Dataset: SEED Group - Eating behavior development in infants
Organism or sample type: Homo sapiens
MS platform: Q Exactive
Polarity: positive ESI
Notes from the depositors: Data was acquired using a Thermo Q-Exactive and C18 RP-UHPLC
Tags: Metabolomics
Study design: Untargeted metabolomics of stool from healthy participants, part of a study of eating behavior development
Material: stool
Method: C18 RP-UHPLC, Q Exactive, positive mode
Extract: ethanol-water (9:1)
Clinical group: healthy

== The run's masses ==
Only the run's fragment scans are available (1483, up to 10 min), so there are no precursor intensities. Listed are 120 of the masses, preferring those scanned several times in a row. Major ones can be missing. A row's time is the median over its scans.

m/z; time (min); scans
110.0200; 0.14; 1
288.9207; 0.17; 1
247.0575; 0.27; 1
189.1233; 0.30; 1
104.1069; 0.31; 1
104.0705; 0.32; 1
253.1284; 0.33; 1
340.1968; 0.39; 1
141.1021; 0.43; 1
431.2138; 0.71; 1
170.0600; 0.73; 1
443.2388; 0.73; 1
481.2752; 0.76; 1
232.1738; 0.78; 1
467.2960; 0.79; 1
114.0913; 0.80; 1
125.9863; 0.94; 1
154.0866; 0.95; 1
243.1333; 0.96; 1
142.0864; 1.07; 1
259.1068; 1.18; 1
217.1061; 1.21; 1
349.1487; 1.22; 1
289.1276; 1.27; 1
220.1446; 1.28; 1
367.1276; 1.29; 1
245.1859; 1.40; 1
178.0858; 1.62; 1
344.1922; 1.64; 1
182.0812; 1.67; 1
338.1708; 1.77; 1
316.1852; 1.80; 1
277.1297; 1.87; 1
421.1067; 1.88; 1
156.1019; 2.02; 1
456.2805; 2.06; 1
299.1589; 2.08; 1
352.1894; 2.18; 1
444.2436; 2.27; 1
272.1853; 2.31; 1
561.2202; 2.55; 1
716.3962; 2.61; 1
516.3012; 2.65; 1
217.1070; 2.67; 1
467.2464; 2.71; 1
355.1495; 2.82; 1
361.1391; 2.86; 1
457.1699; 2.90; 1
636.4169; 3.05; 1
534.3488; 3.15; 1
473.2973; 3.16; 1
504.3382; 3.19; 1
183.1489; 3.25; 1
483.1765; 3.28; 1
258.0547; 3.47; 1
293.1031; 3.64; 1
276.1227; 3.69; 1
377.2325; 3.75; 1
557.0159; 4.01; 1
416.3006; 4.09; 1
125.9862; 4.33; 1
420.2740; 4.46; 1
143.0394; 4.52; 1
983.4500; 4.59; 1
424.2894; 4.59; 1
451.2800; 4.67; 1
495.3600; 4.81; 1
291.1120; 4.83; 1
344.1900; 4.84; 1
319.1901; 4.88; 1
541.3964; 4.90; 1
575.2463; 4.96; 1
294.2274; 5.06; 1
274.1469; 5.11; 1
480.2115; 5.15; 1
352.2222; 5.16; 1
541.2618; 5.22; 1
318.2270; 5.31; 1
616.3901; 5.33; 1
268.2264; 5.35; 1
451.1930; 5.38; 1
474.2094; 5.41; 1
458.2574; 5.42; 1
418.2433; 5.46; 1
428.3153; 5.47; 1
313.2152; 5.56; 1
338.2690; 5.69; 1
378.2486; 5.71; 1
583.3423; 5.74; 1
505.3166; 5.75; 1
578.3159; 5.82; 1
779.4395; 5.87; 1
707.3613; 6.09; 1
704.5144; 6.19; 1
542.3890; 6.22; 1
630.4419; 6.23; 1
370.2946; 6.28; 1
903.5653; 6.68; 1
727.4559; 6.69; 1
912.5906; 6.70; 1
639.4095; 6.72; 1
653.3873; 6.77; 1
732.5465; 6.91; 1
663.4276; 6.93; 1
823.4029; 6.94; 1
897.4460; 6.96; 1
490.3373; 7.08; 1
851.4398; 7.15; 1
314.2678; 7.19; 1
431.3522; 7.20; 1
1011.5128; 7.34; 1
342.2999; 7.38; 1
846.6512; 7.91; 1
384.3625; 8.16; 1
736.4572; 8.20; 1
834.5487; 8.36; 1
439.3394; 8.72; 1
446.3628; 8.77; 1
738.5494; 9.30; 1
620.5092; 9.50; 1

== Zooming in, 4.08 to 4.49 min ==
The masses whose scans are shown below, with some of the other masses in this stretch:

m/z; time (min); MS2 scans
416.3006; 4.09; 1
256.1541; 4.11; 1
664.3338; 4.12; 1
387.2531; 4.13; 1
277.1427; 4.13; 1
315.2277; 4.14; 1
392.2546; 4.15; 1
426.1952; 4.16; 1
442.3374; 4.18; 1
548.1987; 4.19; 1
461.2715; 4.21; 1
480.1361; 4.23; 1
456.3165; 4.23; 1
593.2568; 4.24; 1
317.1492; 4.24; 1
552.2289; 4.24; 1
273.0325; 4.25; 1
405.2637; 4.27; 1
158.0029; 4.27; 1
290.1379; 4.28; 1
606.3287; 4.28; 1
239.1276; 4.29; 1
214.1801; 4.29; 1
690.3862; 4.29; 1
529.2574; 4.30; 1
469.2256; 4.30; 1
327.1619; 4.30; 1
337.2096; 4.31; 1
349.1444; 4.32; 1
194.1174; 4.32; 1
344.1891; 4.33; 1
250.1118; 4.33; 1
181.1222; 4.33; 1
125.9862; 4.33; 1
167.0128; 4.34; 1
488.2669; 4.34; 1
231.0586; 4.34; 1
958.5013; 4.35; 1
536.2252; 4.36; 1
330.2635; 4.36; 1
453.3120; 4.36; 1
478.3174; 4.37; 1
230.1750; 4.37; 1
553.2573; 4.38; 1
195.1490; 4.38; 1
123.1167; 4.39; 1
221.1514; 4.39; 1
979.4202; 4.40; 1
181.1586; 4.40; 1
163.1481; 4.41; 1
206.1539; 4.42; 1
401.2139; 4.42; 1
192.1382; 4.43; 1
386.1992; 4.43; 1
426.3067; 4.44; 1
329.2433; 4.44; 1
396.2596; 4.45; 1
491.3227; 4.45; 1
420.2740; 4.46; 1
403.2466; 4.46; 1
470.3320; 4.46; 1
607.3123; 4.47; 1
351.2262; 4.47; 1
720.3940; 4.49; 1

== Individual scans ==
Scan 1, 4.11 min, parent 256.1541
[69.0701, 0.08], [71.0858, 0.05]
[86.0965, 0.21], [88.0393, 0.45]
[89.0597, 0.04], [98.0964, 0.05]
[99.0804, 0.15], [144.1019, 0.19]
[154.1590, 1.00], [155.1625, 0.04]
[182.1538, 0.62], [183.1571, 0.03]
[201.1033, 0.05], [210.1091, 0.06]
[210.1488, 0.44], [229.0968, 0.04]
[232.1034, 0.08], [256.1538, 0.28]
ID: Tentative composition C13H22NO4+. Estimated probability 0.89. Likely class: Carboxylic acids and derivatives.
Peak formulas, by exact mass: m/z 69.0701 C5H9+ (loss of C8H13NO4) | m/z 71.0858 C5H11+ (loss of C8H11NO4) | m/z 86.0965 C5H12N+ (loss of C8H10O4) | m/z 88.0393 C3H6NO2+ (loss of C10H16O2) | m/z 98.0964 C6H12N+ (loss of C7H10O4) | m/z 99.0804 C6H11O+ (loss of C7H11NO3) | m/z 144.1019 C7H14NO2+ (loss of C6H8O2) | m/z 154.1590 C10H20N+ (loss of C3H2O4) | m/z 182.1538 C11H20NO+ (loss of C2H2O3) | m/z 210.1488 C12H20NO2+ (loss of CH2O2) | m/z 256.1538 C13H22NO4+ (precursor)

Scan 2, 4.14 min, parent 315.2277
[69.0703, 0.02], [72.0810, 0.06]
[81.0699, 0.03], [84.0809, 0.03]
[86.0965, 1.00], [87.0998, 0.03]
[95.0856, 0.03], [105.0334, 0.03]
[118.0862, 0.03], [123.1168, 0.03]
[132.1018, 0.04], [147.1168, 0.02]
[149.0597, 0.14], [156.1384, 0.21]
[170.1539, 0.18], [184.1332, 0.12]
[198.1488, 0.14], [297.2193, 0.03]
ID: C16H31N2O4+; most likely C16H30N2O4 as [M+H]+. No structure assigned. Estimated probability 0.94. Likely class: Carboxylic acids and derivatives.
Peak formulas, by exact mass: m/z 72.0810 C4H10N+ | m/z 86.0965 C5H12N+ | m/z 132.1018 C6H14NO2+ (loss of C10H17NO2) | m/z 149.0597 C9H9O2+ | m/z 156.1384 C9H18NO+ (loss of C7H13NO3) | m/z 170.1539 C10H20NO+ (loss of C6H11NO3) | m/z 184.1332 C10H18NO2+ (loss of C6H13NO2) | m/z 198.1488 C11H20NO2+ (loss of C5H11NO2)

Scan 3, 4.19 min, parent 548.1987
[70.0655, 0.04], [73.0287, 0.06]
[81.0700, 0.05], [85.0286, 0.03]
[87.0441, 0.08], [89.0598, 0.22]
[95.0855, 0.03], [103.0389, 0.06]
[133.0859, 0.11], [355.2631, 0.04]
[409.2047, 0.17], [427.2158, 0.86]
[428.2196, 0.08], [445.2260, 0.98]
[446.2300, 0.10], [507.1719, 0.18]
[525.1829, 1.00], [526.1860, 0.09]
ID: Fragments with one fitting formula: 103.0389 C4H7O3+, 89.0598 C4H9O2+, 87.0441 C4H7O2+, 81.0700 C6H9+, 73.0287 C3H5O2+.

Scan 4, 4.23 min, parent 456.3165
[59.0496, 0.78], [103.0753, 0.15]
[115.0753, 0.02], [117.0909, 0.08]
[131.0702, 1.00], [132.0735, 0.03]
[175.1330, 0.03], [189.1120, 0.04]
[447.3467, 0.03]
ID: C21H46NO9+; most likely C21H42O9 as [M+NH4]+. No structure assigned. Estimated probability 0.99. Likely class: Organooxygen compounds.
Peak formulas, by exact mass: m/z 59.0496 C3H7O+ | m/z 103.0753 C5H11O2+ | m/z 117.0909 C6H13O2+ | m/z 131.0702 C6H11O3+
Possible structures for C21H42O9 [M+NH4]+ (probability): CC(O)COC(C)COC(C)COC(C)COC(C)COC(C)COC(C)C(=O)O (in silico) (15%) | CC(O)COC(C)COC(C)COC(C)COC(C)COC(C)COCCC(=O)O (5%) | something else (80%)

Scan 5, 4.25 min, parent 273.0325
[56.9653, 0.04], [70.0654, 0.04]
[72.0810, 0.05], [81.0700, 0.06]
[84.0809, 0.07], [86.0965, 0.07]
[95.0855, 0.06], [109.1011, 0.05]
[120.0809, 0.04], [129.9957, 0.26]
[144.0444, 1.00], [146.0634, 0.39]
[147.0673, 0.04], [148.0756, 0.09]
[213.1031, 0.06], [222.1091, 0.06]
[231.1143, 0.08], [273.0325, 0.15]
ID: Tentatively Indolokine A5, O=C(O)c1csc(C(=O)c2c[nH]c3ccccc23)n1 (C13H8N2O3S, [M+H]+). Estimated probability 0.68. Likely class: Indoles and derivatives.
Peak formulas, by exact mass: m/z 129.9957 C4H4NO2S+ (loss of C9H5NO) | m/z 144.0444 C9H6NO+ (loss of C4H3NO2S) | m/z 273.0325 C13H9N2O3S+ (precursor)
Possible structures for C13H8N2O3S [M+H]+ (probability): Indolokine A5, O=C(O)c1csc(C(=O)c2c[nH]c3ccccc23)n1 (68%) | something else (32%)

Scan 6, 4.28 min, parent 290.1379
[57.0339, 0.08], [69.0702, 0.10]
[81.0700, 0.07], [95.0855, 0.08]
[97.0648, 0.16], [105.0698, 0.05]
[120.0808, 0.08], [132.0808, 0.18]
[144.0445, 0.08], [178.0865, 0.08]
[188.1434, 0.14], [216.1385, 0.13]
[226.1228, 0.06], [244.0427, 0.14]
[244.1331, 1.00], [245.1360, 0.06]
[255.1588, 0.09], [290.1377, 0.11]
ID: Ion formula C16H20NO4+; adduct and structure open. Estimated probability 0.93.
Peak formulas, by exact mass: m/z 57.0339 C3H5O+ | m/z 69.0702 C5H9+ | m/z 81.0700 C6H9+ | m/z 95.0855 C7H11+ (loss of C9H9NO4) | m/z 97.0648 C6H9O+ (loss of C10H11NO3) | m/z 105.0698 C8H9+ (loss of C8H11NO4) | m/z 120.0808 C8H10N+ (loss of C8H10O4) | m/z 132.0808 C9H10N+ (loss of C7H10O4) | m/z 144.0445 C9H6NO+ (loss of C7H14O3) | m/z 178.0865 C10H12NO2+ (loss of C6H8O2) | m/z 188.1434 C13H18N+ (loss of C3H2O4) | m/z 216.1385 C14H18NO+ (loss of C2H2O3) | m/z 226.1228 C15H16NO+ (loss of CH2O2 + H2O) | m/z 244.1331 C15H18NO2+ (loss of CH2O2) | m/z 290.1377 C16H20NO4+ (precursor)

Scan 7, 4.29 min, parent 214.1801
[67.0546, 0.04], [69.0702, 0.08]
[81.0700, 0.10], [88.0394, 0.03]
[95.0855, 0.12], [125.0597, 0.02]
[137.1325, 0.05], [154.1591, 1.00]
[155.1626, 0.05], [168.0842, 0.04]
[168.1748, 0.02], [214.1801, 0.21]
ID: C12H24NO2+; most likely C12H23NO2 as [M+H]+. No structure assigned. Estimated probability 0.71.
Peak formulas, by exact mass: m/z 67.0546 C5H7+ (loss of C7H17NO2) | m/z 69.0702 C5H9+ (loss of C7H15NO2) | m/z 81.0700 C6H9+ (loss of C6H15NO2) | m/z 95.0855 C7H11+ (loss of C5H13NO2) | m/z 137.1325 C10H17+ (loss of C2H7NO2) | m/z 154.1591 C10H20N+ (loss of C2H4O2) | m/z 214.1801 C12H24NO2+ (precursor)
Possible structures for C12H23NO2 [M+H]+ (probability): 3-aminododec-6-enoic acid, CCCCCC=CCCC(N)CC(=O)O (32%) | something else (68%)

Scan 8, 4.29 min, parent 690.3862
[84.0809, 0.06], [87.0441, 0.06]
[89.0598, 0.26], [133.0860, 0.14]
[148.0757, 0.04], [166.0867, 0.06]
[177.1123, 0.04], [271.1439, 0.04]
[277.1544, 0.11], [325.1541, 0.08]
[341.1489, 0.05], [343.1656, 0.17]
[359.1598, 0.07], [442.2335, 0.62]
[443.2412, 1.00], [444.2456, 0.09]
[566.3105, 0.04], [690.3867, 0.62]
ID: Tentative composition C38H52N5O7+. Estimated probability 0.59.
Peak formulas, by exact mass: m/z 84.0809 C5H10N+ | m/z 87.0441 C4H7O2+ | m/z 148.0757 C9H10NO+ | m/z 166.0867 C9H12NO2+ | m/z 271.1439 C16H19N2O2+ | m/z 277.1544 C15H21N2O3+ | m/z 325.1541 C19H21N2O3+ | m/z 341.1489 C19H21N2O4+ | m/z 343.1656 C19H23N2O4+ | m/z 359.1598 C19H23N2O5+ | m/z 442.2335 C24H32N3O5+ | m/z 566.3105 C33H44NO7+ (loss of C5H8N4) | m/z 690.3867 C38H52N5O7+ (precursor)

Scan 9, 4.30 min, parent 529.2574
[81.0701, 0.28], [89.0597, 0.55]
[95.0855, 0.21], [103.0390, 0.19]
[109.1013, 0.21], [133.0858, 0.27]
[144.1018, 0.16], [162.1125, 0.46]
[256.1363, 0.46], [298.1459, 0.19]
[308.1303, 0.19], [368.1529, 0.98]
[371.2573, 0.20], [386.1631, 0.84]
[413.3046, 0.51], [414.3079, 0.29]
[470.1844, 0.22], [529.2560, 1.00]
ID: Neutral losses: C3H9N to 470.1844. Fragments with one fitting formula: 162.1125 C7H16NO3+, 109.1013 C8H13+, 103.0390 C4H7O3+, 95.0855 C7H11+, 89.0597 C4H9O2+, 81.0701 C6H9+. Formula candidates: C25H41N2O8S+, score 0.22.

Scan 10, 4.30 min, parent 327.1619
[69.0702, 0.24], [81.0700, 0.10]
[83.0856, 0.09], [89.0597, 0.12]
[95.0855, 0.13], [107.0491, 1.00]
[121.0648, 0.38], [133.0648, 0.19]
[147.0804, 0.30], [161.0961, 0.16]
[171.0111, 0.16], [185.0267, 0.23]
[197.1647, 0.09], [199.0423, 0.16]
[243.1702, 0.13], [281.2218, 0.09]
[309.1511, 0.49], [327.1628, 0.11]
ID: Tentative composition C17H27O4S+. Estimated probability 0.76.
Peak formulas, by exact mass: m/z 69.0702 C5H9+ | m/z 81.0700 C6H9+ | m/z 83.0856 C6H11+ | m/z 95.0855 C7H11+ | m/z 107.0491 C7H7O+ | m/z 121.0648 C8H9O+ | m/z 133.0648 C9H9O+ (loss of C8H18O3S) | m/z 147.0804 C10H11O+ (loss of C7H16O3S) | m/z 161.0961 C11H13O+ (loss of C6H14O3S) | m/z 171.0111 C7H7O3S+ (loss of C10H20O) | m/z 185.0267 C8H9O3S+ (loss of C9H18O) | m/z 199.0423 C9H11O3S+ (loss of C8H16O) | m/z 309.1511 C17H25O3S+ (loss of H2O) | m/z 327.1628 C17H27O4S+ (precursor)

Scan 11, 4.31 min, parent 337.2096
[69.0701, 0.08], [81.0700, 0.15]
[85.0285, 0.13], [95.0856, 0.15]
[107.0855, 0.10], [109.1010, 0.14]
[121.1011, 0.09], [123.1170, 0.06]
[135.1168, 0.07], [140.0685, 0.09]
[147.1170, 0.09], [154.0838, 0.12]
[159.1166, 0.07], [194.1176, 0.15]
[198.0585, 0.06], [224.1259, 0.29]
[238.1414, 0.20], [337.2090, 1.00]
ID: Fragments with one fitting formula: 135.1168 C10H15+, 123.1170 C9H15+, 121.1011 C9H13+, 109.1010 C8H13+, 107.0855 C8H11+, 95.0856 C7H11+, 85.0285 C4H5O2+, 81.0700 C6H9+, 69.0701 C5H9+.

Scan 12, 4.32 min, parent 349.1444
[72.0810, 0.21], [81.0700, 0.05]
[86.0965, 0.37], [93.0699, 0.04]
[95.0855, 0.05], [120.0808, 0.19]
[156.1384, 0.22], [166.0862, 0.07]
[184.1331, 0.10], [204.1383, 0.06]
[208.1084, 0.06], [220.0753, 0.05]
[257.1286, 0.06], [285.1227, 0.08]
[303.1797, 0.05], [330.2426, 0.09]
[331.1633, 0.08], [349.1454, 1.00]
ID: Fragments with one fitting formula: 156.1384 C9H18NO+, 120.0808 C8H10N+, 95.0855 C7H11+, 93.0699 C7H9+, 86.0965 C5H12N+, 81.0700 C6H9+, 72.0810 C4H10N+.

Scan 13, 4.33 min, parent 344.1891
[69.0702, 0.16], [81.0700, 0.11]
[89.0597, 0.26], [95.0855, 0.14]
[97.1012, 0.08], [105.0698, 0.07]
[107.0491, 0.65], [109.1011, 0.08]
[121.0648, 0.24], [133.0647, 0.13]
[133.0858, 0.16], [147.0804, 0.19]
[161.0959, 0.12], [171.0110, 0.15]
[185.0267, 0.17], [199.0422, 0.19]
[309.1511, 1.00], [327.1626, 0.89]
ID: Tentative composition C17H30NO4S+. Estimated probability 0.88.
Peak formulas, by exact mass: m/z 69.0702 C5H9+ | m/z 81.0700 C6H9+ | m/z 95.0855 C7H11+ | m/z 97.1012 C7H13+ | m/z 105.0698 C8H9+ | m/z 107.0491 C7H7O+ | m/z 109.1011 C8H13+ | m/z 121.0648 C8H9O+ | m/z 133.0647 C9H9O+ | m/z 147.0804 C10H11O+ | m/z 161.0959 C11H13O+ | m/z 171.0110 C7H7O3S+ (loss of C10H23NO) | m/z 185.0267 C8H9O3S+ (loss of C9H21NO) | m/z 199.0422 C9H11O3S+ (loss of C8H19NO) | m/z 309.1511 C17H25O3S+ (loss of H2O + NH3) | m/z 327.1626 C17H27O4S+ (loss of NH3)

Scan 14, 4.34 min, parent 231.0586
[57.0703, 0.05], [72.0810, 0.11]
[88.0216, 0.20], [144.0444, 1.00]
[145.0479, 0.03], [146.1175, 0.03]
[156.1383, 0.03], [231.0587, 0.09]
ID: Tentatively 3-(4,5-dihydro-1,3-thiazole-2-carbonyl)-1H-indole, O=C(C1=NCCS1)c1c[nH]c2ccccc12 (C12H10N2OS, [M+H]+). Estimated probability 0.54. Likely class: Indoles and derivatives.
Peak formulas, by exact mass: m/z 88.0216 C3H6NS+ (loss of C9H5NO) | m/z 144.0444 C9H6NO+ (loss of C3H5NS) | m/z 231.0587 C12H11N2OS+ (precursor)
Possible structures for C12H10N2OS [M+H]+ (probability): 3-(4,5-dihydro-1,3-thiazole-2-carbonyl)-1H-indole, O=C(C1=NCCS1)c1c[nH]c2ccccc12 (54%) | something else (46%)

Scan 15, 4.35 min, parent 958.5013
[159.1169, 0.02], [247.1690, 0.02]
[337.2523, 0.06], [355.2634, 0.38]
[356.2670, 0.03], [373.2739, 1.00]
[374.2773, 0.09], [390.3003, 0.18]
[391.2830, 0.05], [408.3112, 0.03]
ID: C48H80NO14S2+; most likely C24H38O7S as [2M+NH4]+. No structure assigned. Another ion of the same compound would help confirm this. Estimated probability 0.75.
Peak formulas, by exact mass: m/z 337.2523 C24H33O+ | m/z 355.2634 C24H35O2+ | m/z 373.2739 C24H37O3+ | m/z 390.3003 C24H40NO3+ | m/z 391.2830 C24H39O4+

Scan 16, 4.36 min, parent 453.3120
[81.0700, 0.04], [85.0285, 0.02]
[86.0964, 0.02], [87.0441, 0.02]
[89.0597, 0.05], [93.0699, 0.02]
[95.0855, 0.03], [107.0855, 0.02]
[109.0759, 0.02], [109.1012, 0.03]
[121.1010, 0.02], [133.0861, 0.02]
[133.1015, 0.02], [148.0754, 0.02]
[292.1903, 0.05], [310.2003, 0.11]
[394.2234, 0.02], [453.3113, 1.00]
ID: Fragments with one fitting formula: 121.1010 C9H13+, 109.1012 C8H13+, 109.0759 C6H9N2+, 107.0855 C8H11+, 95.0855 C7H11+, 93.0699 C7H9+, 89.0597 C4H9O2+, 87.0441 C4H7O2+, 86.0964 C5H12N+, 85.0285 C4H5O2+, 81.0700 C6H9+.

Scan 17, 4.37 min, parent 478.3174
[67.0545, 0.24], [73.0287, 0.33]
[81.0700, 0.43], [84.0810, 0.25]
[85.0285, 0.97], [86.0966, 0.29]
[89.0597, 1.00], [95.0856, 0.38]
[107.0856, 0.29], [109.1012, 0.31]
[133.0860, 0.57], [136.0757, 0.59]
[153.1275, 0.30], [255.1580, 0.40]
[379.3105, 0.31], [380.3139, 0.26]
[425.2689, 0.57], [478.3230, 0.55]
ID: Fragments with one fitting formula: 153.1275 C10H17O+, 136.0757 C8H10NO+, 109.1012 C8H13+, 107.0856 C8H11+, 95.0856 C7H11+, 89.0597 C4H9O2+, 86.0966 C5H12N+, 85.0285 C4H5O2+, 84.0810 C5H10N+, 81.0700 C6H9+, 73.0287 C3H5O2+, 67.0545 C5H7+. Formula candidates: C27H44NO6+, score 0.49.

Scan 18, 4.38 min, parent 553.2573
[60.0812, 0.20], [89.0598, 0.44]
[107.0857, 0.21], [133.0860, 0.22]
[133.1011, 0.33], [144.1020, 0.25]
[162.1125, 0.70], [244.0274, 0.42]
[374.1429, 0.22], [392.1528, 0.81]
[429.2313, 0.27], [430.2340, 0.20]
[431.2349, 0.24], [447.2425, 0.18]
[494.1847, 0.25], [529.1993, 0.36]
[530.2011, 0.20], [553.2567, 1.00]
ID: C27H41N2O8S+; most likely C27H40N2O8S as [M+H]+. No structure assigned. Estimated probability 0.91.
Peak formulas, by exact mass: m/z 60.0812 C3H10N+ | m/z 107.0857 C8H11+ | m/z 144.1020 C7H14NO2+ | m/z 162.1125 C7H16NO3+ | m/z 244.0274 C9H10NO5S+ | m/z 374.1429 C20H24NO4S+ (loss of C7H17NO4) | m/z 392.1528 C20H26NO5S+ (loss of C7H15NO3) | m/z 429.2313 C22H37O6S+ (loss of C5H4N2O2) | m/z 431.2349 C24H35N2O3S+ (loss of C3H6O5) | m/z 494.1847 C24H32NO8S+ (loss of C3H9N) | m/z 553.2567 C27H41N2O8S+ (precursor)

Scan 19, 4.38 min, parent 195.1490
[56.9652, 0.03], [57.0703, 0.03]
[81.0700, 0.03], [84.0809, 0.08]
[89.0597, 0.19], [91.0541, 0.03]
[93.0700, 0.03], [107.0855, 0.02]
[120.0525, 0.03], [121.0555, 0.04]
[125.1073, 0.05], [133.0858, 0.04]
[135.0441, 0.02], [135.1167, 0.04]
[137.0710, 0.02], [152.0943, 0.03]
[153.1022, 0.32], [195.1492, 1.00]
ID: Tentative composition C11H19N2O+. Estimated probability 0.70.
Peak formulas, by exact mass: m/z 57.0703 C4H9+ (loss of C7H10N2O) | m/z 81.0700 C6H9+ (loss of C5H10N2O) | m/z 84.0809 C5H10N+ (loss of C6H9NO) | m/z 91.0541 C7H7+ (loss of C4H12N2O) | m/z 93.0700 C7H9+ (loss of C4H10N2O) | m/z 107.0855 C8H11+ (loss of C3H8N2O) | m/z 125.1073 C7H13N2+ (loss of C4H6O) | m/z 135.1167 C10H15+ (loss of CH4N2O) | m/z 137.0710 C7H9N2O+ (loss of C4H10) | m/z 153.1022 C8H13N2O+ (loss of C3H6) | m/z 195.1492 C11H19N2O+ (precursor)

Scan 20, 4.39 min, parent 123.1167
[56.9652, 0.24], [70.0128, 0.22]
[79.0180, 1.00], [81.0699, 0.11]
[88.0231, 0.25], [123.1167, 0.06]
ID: Tentative composition C9H15+. Much of the strong signal is not assigned to this ion.

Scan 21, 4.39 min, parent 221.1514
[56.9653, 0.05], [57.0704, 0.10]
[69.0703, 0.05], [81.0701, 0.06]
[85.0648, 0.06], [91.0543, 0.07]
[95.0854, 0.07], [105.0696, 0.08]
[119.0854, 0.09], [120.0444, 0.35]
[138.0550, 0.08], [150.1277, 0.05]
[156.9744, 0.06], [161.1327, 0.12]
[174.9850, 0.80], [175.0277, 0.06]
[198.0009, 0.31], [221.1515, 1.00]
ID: Ion formula C12H22NaO2+; adduct and structure open. Another ion of the same compound would help confirm this.

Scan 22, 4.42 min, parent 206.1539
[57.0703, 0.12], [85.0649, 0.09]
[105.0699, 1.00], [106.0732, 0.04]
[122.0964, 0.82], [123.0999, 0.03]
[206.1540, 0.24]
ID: C13H20NO+; most likely C13H19NO as [M+H]+. No structure assigned. Estimated probability 1.00. Likely class: Fatty Acyls.
Peak formulas, by exact mass: m/z 57.0703 C4H9+ (loss of C9H11NO) | m/z 85.0649 C5H9O+ (loss of C8H11N) | m/z 105.0699 C8H9+ (loss of C5H11NO) | m/z 122.0964 C8H12N+ (loss of C5H8O) | m/z 206.1540 C13H20NO+ (precursor)
Possible structures for C13H19NO [M+H]+ (probability): N-(2-phenylethyl)pentanamide, CCCCC(=O)NCCc1ccccc1 (19%) | 3-methyl-n-(2-phenylethyl)butanamide, CC(C)CC(=O)NCCc1ccccc1 (19%) | 2-Methylbutyric acid 2-phenylethylamide, CCC(C)C(=O)NCCc1ccccc1 (3%) | something else (59%)

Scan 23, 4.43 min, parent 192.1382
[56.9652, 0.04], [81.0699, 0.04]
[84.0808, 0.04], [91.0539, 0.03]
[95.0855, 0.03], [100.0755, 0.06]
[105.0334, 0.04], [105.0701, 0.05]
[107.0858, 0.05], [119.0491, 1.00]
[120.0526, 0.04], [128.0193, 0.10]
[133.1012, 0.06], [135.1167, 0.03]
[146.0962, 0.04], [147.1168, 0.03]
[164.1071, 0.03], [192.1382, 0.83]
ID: Level 3: C12H17NO | [M+H]+ | DEET or isomer | CCN(CC)C(=O)c1cccc(C)c1.
Peak formulas, by exact mass: m/z 91.0539 C7H7+ (loss of C5H11NO) | m/z 100.0755 C5H10NO+ (loss of C7H8) | m/z 119.0491 C8H7O+ (loss of C4H11N) | m/z 192.1382 C12H18NO+ (precursor)

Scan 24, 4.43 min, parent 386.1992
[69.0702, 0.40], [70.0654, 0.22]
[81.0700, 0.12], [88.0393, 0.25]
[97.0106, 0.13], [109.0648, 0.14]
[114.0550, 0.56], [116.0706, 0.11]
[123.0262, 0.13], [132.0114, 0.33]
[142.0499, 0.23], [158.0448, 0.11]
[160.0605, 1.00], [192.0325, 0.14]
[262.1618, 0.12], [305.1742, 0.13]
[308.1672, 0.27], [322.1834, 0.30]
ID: Tentative composition C19H32NO5S+. Estimated probability 0.81.
Peak formulas, by exact mass: m/z 69.0702 C5H9+ | m/z 70.0654 C4H8N+ | m/z 81.0700 C6H9+ | m/z 88.0393 C3H6NO2+ | m/z 97.0106 C5H5S+ | m/z 109.0648 C7H9O+ | m/z 114.0550 C5H8NO2+ | m/z 116.0706 C5H10NO2+ | m/z 123.0262 C7H7S+ | m/z 132.0114 C4H6NO2S+ | m/z 142.0499 C6H8NO3+ | m/z 158.0448 C6H8NO4+ | m/z 160.0605 C6H10NO4+ | m/z 192.0325 C6H10NO4S+ (loss of C13H22O) | m/z 262.1618 C16H24NS+ (loss of C3H8O5) | m/z 305.1742 C18H25O4+ | m/z 308.1672 C17H26NO2S+ (loss of C2H6O3) | m/z 322.1834 C18H28NO2S+ (loss of CH2O2 + H2O)

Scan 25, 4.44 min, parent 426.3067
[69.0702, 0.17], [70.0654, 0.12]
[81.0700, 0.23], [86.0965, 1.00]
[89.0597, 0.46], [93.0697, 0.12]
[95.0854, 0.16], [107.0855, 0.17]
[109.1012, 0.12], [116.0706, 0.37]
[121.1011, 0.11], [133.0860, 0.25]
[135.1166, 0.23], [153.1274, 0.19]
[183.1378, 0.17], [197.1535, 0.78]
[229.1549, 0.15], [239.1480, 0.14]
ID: Tentative composition C20H44NO8+. This scan alone may not settle the call. Estimated probability 0.80.
Peak formulas, by exact mass: m/z 69.0702 C5H9+ | m/z 81.0700 C6H9+ | m/z 89.0597 C4H9O2+ | m/z 93.0697 C7H9+ | m/z 95.0854 C7H11+ | m/z 107.0855 C8H11+ | m/z 109.1012 C8H13+ | m/z 121.1011 C9H13+ | m/z 135.1166 C10H15+ | m/z 153.1274 C10H17O+ | m/z 183.1378 C11H19O2+ | m/z 197.1535 C12H21O2+ | m/z 239.1480 C10H23O6+ (loss of C10H21NO2)

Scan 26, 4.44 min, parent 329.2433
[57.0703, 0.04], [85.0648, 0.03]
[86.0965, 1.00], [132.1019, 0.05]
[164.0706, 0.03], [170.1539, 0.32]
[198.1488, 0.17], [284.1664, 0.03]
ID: Level 3: related to the [M+H]+ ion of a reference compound, CCCCC(=O)NC(CC(C)C)C(=O)O, with +C6H11NO (+113.0841 Da). Likely C17H32N2O4, observed as [M+H]+. The link is tentative.
Peak formulas, by exact mass: m/z 57.0703 C4H9+ | m/z 85.0648 C5H9O+ | m/z 86.0965 C5H12N+ | m/z 132.1019 C6H14NO2+ (loss of C11H19NO2) | m/z 170.1539 C10H20NO+ (loss of C7H13NO3) | m/z 198.1488 C11H20NO2+ (loss of C6H13NO2)

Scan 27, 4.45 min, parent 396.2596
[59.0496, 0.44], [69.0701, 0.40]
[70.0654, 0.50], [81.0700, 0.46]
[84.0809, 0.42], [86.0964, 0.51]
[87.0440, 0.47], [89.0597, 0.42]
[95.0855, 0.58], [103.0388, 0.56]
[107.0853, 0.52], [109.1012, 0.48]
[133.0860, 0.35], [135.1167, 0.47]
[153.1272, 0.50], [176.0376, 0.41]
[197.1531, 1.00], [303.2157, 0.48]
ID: Formula candidates: C18H38NO8+, score 0.51. Under C18H38NO8+: assigned product ions: 303.2157 C16H31O5+, 197.1531 C12H21O2+, 153.1272 C10H17O+, 135.1167 C10H15+, 109.1012 C8H13+, 107.0853 C8H11+, 103.0388 C4H7O3+, 95.0855 C7H11+, 89.0597 C4H9O2+, 87.0440 C4H7O2+, 81.0700 C6H9+, 69.0701 C5H9+, 59.0496 C3H7O+.

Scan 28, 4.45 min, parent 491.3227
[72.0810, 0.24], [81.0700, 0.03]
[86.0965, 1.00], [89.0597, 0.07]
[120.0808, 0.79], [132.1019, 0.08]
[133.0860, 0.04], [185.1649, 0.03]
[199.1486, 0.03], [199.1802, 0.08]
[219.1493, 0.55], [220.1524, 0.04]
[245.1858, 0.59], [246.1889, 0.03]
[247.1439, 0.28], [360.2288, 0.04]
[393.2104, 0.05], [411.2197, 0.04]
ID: C26H43N4O5+; most likely C26H42N4O5 as [M+H]+. No structure assigned. Estimated probability 0.90. Likely class: Polypeptides.
Peak formulas, by exact mass: m/z 72.0810 C4H10N+ | m/z 86.0965 C5H12N+ | m/z 120.0808 C8H10N+ | m/z 132.1019 C6H14NO2+ | m/z 199.1802 C11H23N2O+ | m/z 219.1493 C13H19N2O+ | m/z 245.1858 C12H25N2O3+ | m/z 247.1439 C14H19N2O2+

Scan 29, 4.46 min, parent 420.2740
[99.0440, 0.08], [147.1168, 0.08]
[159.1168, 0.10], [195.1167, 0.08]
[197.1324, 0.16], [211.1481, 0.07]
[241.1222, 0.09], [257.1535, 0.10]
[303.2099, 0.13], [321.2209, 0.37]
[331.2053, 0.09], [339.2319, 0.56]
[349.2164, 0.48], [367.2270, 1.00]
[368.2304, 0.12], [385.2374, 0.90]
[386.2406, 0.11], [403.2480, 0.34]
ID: Tentative: Dehydrocholic acid (C24H34O5, [M+NH4]+), CC(CCC(=O)O)C1CCC2C3C(=O)CC4CC(=O)CCC4(C)C3CC(=O)C12C, or a close isomer.
Peak formulas, by exact mass: m/z 321.2209 C23H29O+ | m/z 339.2319 C23H31O2+ | m/z 349.2164 C24H29O2+ | m/z 367.2270 C24H31O3+ (loss of 2 H2O + NH3) | m/z 385.2374 C24H33O4+ (loss of H2O + NH3) | m/z 403.2480 C24H35O5+ (loss of NH3)

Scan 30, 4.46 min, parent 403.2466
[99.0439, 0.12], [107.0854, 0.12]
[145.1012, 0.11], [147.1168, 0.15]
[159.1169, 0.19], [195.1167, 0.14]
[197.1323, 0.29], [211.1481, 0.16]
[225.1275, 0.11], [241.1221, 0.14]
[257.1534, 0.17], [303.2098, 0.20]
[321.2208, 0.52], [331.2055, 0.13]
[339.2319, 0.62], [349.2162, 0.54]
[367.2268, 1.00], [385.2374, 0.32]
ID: Appears at about the same time as scan 29, and together they fit one molecule, C24H34O5, as [M+NH4]+ there and [M+H]+ here. C24H34O5, seen as [M+H]+. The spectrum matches Dehydrocholic acid, CC(CCC(=O)O)C1CCC2C3C(=O)CC4CC(=O)CCC4(C)C3CC(=O)C12C (MSI level 2).
Peak formulas, by exact mass: m/z 99.0439 C5H7O2+ | m/z 107.0854 C8H11+ | m/z 145.1012 C11H13+ | m/z 147.1168 C11H15+ | m/z 159.1169 C12H15+ | m/z 195.1167 C15H15+ | m/z 197.1323 C15H17+ | m/z 211.1481 C16H19+ (loss of C8H16O5) | m/z 225.1275 C16H17O+ (loss of C8H18O4) | m/z 241.1221 C16H17O2+ (loss of C8H18O3) | m/z 257.1534 C17H21O2+ (loss of C7H14O3) | m/z 303.2098 C23H27+ | m/z 321.2208 C23H29O+ | m/z 331.2055 C24H27O+ | m/z 339.2319 C23H31O2+ (loss of CH2O2 + H2O) | m/z 349.2162 C24H29O2+ (loss of 3 H2O) | m/z 367.2268 C24H31O3+ (loss of 2 H2O) | m/z 385.2374 C24H33O4+ (loss of H2O)

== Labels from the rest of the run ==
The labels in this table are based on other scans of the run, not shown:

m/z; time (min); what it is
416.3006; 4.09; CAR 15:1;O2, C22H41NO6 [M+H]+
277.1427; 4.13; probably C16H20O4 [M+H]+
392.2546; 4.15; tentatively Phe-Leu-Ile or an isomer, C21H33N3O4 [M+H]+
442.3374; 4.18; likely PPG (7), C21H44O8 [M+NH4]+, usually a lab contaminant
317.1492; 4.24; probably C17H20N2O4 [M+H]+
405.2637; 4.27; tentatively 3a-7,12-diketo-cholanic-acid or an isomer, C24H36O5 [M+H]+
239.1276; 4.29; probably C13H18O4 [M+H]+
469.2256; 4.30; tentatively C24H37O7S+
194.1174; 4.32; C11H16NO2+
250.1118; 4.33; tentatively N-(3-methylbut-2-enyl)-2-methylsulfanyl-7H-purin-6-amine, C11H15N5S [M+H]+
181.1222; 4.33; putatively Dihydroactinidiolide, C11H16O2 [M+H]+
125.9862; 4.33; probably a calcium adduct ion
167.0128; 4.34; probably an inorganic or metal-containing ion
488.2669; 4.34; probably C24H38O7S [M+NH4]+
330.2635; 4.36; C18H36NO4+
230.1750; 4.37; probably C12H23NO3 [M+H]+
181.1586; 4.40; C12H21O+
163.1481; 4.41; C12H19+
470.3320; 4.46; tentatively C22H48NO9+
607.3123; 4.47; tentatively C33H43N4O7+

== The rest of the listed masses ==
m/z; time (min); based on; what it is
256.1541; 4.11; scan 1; tentatively C13H22NO4+
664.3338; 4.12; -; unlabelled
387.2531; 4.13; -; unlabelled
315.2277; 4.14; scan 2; probably C16H30N2O4 [M+H]+
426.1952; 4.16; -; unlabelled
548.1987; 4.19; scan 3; unlabelled
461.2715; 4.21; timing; probably [M+Na]+ of the molecule that gives 456.3165 (C21H42O9)
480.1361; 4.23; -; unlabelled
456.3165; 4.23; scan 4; probably C21H42O9 [M+NH4]+
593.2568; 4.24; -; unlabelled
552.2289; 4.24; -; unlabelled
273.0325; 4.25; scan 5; tentatively Indolokine A5, C13H8N2O3S [M+H]+
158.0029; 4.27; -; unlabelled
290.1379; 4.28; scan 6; C16H20NO4+
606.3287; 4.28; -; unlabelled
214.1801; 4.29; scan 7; probably C12H23NO2 [M+H]+
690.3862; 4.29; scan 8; tentatively C38H52N5O7+
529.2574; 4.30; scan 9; unlabelled
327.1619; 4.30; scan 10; tentatively C17H27O4S+
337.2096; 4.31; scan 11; unlabelled
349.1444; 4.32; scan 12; unlabelled
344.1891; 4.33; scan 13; tentatively C17H30NO4S+
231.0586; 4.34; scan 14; tentatively 3-(4,5-dihydro-1,3-thiazole-2-carbonyl)-1H-indole, C12H10N2OS [M+H]+
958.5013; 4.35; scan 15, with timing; probably [2M+NH4]+ of the molecule that gives 488.2669 (C24H38O7S)
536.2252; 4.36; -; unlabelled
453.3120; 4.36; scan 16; unlabelled
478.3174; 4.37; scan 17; unlabelled
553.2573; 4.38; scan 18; probably C27H40N2O8S [M+H]+
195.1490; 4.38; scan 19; tentatively C11H19N2O+
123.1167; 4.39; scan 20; tentatively C9H15+ (the spectrum may be mixed)
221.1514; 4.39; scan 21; probably C12H22NaO2+
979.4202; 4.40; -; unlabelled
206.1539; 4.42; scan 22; probably C13H19NO [M+H]+
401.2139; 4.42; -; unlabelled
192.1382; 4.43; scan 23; tentatively DEET or an isomer, C12H17NO [M+H]+
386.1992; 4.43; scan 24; tentatively C19H32NO5S+
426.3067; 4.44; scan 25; tentatively C20H44NO8+
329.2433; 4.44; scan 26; probably C17H32N2O4 [M+H]+
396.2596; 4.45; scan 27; unlabelled
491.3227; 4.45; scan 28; probably C26H42N4O5 [M+H]+
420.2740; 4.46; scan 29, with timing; probably [M+NH4]+ of the molecule that gives 403.2466 (putatively Dehydrocholic acid)
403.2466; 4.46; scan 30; putatively Dehydrocholic acid, C24H34O5 [M+H]+
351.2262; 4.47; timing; probably [M+Na]+ of the molecule that gives 329.2433 (C17H32N2O4)
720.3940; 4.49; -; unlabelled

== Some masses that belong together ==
- At 4.23 min, 2 masses probably come from one molecule, C21H42O9: 456.3165 [M+NH4]+ and 461.2715 [M+Na]+.
- At 4.34 min, 2 masses probably come from one molecule, C24H38O7S: 488.2669 [M+NH4]+ and 958.5013 [2M+NH4]+.
- At 4.44 min, 2 masses probably come from one molecule, C17H32N2O4: 329.2433 [M+H]+ and 351.2262 [M+Na]+.
- At 4.46 min, 2 masses probably come from one molecule, putatively Dehydrocholic acid (C24H34O5): 403.2466 [M+H]+ and 420.2740 [M+NH4]+.